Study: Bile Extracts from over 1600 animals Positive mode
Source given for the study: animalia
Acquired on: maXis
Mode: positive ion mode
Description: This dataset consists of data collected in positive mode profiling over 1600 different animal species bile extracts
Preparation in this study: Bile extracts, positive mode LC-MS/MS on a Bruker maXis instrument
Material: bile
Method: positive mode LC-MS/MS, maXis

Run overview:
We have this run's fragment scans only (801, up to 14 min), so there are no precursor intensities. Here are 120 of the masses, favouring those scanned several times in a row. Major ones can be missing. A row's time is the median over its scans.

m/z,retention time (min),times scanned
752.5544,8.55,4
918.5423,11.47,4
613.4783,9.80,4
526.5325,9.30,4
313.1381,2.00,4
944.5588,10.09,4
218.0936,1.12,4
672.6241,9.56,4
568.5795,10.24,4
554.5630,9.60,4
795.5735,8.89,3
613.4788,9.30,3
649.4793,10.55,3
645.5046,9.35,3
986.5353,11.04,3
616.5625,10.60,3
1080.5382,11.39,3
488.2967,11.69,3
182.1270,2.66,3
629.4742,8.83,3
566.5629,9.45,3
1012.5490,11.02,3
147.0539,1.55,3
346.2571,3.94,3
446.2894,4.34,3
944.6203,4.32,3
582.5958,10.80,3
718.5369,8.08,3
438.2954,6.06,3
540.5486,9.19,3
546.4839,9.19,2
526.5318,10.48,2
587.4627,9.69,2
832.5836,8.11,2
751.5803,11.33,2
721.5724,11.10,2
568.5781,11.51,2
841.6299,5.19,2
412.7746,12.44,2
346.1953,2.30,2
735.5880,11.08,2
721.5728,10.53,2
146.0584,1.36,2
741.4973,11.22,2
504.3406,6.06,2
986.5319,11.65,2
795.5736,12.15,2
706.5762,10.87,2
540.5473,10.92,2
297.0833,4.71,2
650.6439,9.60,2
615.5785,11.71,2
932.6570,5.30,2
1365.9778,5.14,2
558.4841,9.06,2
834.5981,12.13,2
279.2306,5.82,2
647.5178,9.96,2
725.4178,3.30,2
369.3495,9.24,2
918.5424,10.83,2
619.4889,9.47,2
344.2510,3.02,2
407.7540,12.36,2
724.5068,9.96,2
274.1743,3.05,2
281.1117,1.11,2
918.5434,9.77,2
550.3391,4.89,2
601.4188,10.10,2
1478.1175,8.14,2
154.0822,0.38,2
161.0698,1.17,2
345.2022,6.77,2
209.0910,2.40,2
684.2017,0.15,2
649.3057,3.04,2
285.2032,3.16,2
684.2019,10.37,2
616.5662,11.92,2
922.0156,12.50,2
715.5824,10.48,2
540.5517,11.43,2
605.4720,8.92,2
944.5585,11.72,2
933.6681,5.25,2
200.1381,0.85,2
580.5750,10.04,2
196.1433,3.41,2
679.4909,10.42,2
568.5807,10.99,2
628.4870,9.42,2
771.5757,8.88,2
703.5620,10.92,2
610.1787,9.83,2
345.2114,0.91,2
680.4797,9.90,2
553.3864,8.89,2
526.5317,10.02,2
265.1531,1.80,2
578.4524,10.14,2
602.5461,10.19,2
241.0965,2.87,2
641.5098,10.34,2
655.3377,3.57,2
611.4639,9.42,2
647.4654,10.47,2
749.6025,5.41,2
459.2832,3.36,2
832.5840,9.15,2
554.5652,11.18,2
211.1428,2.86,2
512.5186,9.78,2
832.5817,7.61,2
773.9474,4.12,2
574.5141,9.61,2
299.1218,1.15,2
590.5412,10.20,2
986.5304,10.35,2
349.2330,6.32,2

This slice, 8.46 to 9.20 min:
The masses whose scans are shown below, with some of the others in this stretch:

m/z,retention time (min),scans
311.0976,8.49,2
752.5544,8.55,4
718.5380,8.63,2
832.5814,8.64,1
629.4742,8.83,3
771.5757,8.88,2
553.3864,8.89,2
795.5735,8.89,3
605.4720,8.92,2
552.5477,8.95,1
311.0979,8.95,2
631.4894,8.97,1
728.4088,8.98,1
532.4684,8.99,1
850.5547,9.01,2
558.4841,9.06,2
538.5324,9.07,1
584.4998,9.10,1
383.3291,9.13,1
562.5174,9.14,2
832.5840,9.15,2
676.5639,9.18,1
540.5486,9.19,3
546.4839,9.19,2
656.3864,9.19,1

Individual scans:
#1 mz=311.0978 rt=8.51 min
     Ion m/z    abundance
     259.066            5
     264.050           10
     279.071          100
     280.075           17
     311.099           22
Tentatively COC(=O)c1cccnc1Nc1cccc(C(F)(F)F)c1C (C15H13F3N2O2, [M+H]+).
Assigned peaks:
279.071 C14H10F3N2O+ (CH4O lost)
311.099 C15H14F3N2O2+ (precursor)
Structure candidates for C15H13F3N2O2 [M+H]+, most likely first:
COC(=O)c1cccnc1Nc1cccc(C(F)(F)F)c1C 0.70
something else 0.30

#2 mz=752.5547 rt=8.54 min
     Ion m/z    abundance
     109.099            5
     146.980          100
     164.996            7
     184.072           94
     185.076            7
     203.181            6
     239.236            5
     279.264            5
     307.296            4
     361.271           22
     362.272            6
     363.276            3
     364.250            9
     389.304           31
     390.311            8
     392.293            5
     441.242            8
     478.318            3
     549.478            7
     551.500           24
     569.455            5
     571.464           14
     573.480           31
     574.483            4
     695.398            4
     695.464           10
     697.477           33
Best ion formula, uncertain: C43H79NO7P+. This scan alone may not settle the call.
Assigned peaks:
184.072 C5H15NO4P+
239.236 C16H31O+
279.264 C19H35O+
361.271 C23H37O3+
389.304 C25H41O3+
551.500 C35H67O4+

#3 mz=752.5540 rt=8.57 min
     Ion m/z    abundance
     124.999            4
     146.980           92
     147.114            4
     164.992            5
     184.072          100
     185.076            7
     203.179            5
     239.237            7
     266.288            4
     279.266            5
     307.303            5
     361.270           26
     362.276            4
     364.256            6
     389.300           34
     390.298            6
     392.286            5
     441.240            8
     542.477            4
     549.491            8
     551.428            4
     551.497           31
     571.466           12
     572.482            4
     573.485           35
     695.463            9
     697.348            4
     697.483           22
Best ion formula, uncertain: C43H79NO7P+. This scan alone may not settle the call.
Assigned peaks:
124.999 C2H6O4P+
184.072 C5H15NO4P+
203.179 C15H23+
239.237 C16H31O+
279.266 C19H35O+
361.270 C23H37O3+
364.256 C18H39NO4P+
389.300 C25H41O3+
390.298 C24H40NO3+
441.240 C23H38O6P+
573.485 C37H65O4+

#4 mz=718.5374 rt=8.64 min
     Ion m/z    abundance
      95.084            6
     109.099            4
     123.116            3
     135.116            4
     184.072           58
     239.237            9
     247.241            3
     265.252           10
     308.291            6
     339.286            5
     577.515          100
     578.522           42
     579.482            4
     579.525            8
The ion is C39H77NO8P+. Class: Glycerophospholipids.
Assigned peaks:
95.084 C7H11+
184.072 C5H15NO4P+
239.237 C16H31O+
265.252 C18H33O+
308.291 C20H38NO+
339.286 C21H39O3+
577.515 C37H69O4+
578.522 C33H73NO4P+

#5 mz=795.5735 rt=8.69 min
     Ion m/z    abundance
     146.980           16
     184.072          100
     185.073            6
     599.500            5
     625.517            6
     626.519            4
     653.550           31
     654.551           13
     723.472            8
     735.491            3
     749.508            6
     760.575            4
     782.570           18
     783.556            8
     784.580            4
Best ion formula, uncertain: C45H81NO8P+. The selected precursor is its M+1 isotope peak.

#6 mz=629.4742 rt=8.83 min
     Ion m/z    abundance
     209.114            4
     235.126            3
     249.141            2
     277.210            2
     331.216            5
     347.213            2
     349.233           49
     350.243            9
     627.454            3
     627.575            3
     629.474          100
Best ion formula, uncertain: C37H66NaO6+. This ion alone may not settle the call.

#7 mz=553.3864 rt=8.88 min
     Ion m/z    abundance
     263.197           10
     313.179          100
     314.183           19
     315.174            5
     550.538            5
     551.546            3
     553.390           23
Likely formula C30H58O5S ([M+Na]+, ion C30H58NaO5S+).
Structure candidates for C30H58O5S [M+Na]+, most likely first:
Didodecyl 3,3'-sulphinylbispropionate, CCCCCCCCCCCCOC(=O)CC[S+]([O-])CCC(=O)OCCCCCCCCCCCC 0.37
something else 0.63

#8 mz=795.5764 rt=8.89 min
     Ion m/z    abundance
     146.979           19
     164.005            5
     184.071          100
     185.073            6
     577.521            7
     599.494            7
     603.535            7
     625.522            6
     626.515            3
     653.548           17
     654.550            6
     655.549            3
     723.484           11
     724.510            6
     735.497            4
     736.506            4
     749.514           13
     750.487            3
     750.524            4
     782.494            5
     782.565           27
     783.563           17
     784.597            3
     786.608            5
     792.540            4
Best ion formula, uncertain: C43H85KN2O6P+.
Assigned peaks:
723.484 C38H73KN2O6P+ (C5H12 lost)
724.510 C43H76KNO3P+
749.514 C42H79KO6P+ (CH6N2 lost)

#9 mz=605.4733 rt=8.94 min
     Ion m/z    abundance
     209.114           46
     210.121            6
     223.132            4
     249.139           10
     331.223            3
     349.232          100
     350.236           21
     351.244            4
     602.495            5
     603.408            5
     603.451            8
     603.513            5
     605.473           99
Best ion formula, uncertain: C35H66NaO6+.
Assigned peaks:
209.114 C10H18NaO3+
349.232 C19H34NaO4+
605.473 C35H66NaO6+ (precursor)

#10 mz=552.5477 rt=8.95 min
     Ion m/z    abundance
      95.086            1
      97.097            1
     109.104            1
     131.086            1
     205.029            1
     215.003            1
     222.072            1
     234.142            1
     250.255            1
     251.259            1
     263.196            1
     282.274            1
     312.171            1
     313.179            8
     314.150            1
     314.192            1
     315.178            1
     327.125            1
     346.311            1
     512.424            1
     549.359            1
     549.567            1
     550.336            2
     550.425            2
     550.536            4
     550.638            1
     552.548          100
By mass alone: 131.086 C10H11+, 95.086 C7H11+. Formula: undetermined. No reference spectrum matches.

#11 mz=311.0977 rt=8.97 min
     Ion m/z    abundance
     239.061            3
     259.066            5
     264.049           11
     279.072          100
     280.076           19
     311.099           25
Tentatively COC(=O)c1cccnc1Nc1cccc(C(F)(F)F)c1C (C15H13F3N2O2, [M+H]+).
Assigned peaks:
279.072 C14H10F3N2O+ (CH4O lost)
311.099 C15H14F3N2O2+ (precursor)
Structure candidates for C15H13F3N2O2 [M+H]+, most likely first:
COC(=O)c1cccnc1Nc1cccc(C(F)(F)F)c1C 0.70
something else 0.30

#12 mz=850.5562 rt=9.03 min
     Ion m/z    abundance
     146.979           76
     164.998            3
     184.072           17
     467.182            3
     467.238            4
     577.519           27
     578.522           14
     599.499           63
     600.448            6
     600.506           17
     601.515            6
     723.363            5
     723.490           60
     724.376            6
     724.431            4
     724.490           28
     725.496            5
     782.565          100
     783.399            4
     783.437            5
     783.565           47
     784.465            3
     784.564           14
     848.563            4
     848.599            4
Best ion formula, uncertain: C45H82NNaO10P+. This ion alone may not settle the call.

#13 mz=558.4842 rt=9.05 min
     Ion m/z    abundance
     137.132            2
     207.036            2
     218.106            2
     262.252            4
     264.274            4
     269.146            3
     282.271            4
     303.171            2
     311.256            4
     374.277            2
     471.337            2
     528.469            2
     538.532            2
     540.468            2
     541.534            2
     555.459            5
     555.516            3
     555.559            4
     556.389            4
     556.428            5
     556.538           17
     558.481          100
Best ion formula, uncertain: C36H64NO3+. This scan alone may not settle the call.

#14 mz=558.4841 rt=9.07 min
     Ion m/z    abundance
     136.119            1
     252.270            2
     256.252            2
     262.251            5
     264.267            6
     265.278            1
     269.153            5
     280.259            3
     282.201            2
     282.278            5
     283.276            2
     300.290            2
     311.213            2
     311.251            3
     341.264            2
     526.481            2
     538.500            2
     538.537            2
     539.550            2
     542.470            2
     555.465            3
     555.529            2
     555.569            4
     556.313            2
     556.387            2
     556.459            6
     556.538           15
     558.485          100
Best ion formula, uncertain: C36H64NO3+. This scan alone may not settle the call.

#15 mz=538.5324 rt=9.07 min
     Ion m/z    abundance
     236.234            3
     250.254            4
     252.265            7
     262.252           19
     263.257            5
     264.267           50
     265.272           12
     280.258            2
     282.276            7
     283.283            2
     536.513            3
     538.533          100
Tentative formulas, best first: C38H68N+ 0.52. Assuming C38H68N+: fragments: 264.267 C18H34N+, 262.252 C18H32N+, 236.234 C16H30N+. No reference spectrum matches.

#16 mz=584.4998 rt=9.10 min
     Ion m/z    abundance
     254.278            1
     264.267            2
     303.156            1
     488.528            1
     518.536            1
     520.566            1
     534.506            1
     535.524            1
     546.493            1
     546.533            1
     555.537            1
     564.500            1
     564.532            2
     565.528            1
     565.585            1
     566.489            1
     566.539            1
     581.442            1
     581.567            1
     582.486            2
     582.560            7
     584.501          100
Best ion formula, uncertain: C38H66NO3+. This scan alone may not settle the call.

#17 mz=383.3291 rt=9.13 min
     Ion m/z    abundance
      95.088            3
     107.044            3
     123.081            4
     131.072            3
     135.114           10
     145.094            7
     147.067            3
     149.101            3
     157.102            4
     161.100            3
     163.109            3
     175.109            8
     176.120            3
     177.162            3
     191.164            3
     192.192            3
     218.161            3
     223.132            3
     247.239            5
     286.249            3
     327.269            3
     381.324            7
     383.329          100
Best ion formula, uncertain: C27H43O+. This scan alone may not settle the call.

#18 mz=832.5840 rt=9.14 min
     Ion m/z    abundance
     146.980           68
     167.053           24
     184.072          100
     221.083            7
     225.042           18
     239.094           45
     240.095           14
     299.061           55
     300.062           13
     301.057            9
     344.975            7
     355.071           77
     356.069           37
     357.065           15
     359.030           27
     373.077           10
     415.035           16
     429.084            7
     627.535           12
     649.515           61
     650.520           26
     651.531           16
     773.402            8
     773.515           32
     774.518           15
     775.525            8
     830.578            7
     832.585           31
Likely formula C48H82NO8P ([M+H]+, ion C48H83NO8P+). This scan alone may not settle the call.
Assigned peaks:
184.072 C5H15NO4P+
627.535 C41H71O4+
775.525 C45H76O8P+ (C3H7N lost)

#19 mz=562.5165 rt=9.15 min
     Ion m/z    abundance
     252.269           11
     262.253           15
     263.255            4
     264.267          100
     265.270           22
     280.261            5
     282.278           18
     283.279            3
Lipid: Cer 18:1;O2/18:2 (C36H67NO3, [M+H]+).
Assigned peaks:
252.269 C17H34N+
262.253 C18H32N+
264.267 C18H34N+
280.261 C18H34NO+
282.278 C18H36NO+

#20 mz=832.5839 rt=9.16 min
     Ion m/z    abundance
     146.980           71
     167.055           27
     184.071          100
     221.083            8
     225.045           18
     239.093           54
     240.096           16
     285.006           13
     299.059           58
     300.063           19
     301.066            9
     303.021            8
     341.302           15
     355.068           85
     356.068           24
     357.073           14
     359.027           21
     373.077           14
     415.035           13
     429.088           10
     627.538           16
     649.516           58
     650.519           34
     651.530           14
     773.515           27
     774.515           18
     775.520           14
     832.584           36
Best ion formula, uncertain: C46H84NNaO8P+. This scan alone may not settle the call.
Assigned peaks:
341.302 C21H41O3+
627.538 C36H77NaO4P+
775.520 C43H77NaO8P+ (C3H7N lost)
832.584 C46H84NNaO8P+ (precursor)

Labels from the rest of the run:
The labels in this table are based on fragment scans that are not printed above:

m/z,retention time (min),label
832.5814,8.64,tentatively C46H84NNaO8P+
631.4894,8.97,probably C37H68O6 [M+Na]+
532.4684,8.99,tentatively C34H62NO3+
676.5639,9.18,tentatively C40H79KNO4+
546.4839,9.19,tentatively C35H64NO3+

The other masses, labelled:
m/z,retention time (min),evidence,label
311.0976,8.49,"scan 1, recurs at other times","tentatively COC(=O)c1cccnc1Nc1cccc(C(F)(F)F)c1C, C15H13F3N2O2 [M+H]+ (perhaps background, or a peak's tail)"
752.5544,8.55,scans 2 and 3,tentatively C43H79NO7P+
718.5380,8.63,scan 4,C39H77NO8P+
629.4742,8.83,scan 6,tentatively C37H66NaO6+
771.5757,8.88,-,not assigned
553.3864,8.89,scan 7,probably C30H58O5S [M+Na]+
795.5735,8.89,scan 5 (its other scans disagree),perhaps an isotope peak of C45H81NO8P+
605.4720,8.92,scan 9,tentatively C35H66NaO6+
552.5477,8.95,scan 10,not assigned
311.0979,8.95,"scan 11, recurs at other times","tentatively COC(=O)c1cccnc1Nc1cccc(C(F)(F)F)c1C, C15H13F3N2O2 [M+H]+ (perhaps background, or a peak's tail)"
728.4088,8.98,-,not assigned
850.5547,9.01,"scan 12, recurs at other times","tentatively C45H82NNaO10P+ (perhaps background, or a peak's tail)"
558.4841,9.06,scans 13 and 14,tentatively C36H64NO3+
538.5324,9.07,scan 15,not assigned
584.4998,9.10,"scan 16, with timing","tentatively C38H66NO3+, though it may just be [M+Na]+ of the molecule that gives 562.5174 (Cer 18:1;O2/18:2)"
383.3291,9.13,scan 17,tentatively C27H43O+
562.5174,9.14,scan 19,"Cer 18:1;O2/18:2, C36H67NO3 [M+H]+"
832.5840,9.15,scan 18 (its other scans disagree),probably C48H82NO8P [M+H]+
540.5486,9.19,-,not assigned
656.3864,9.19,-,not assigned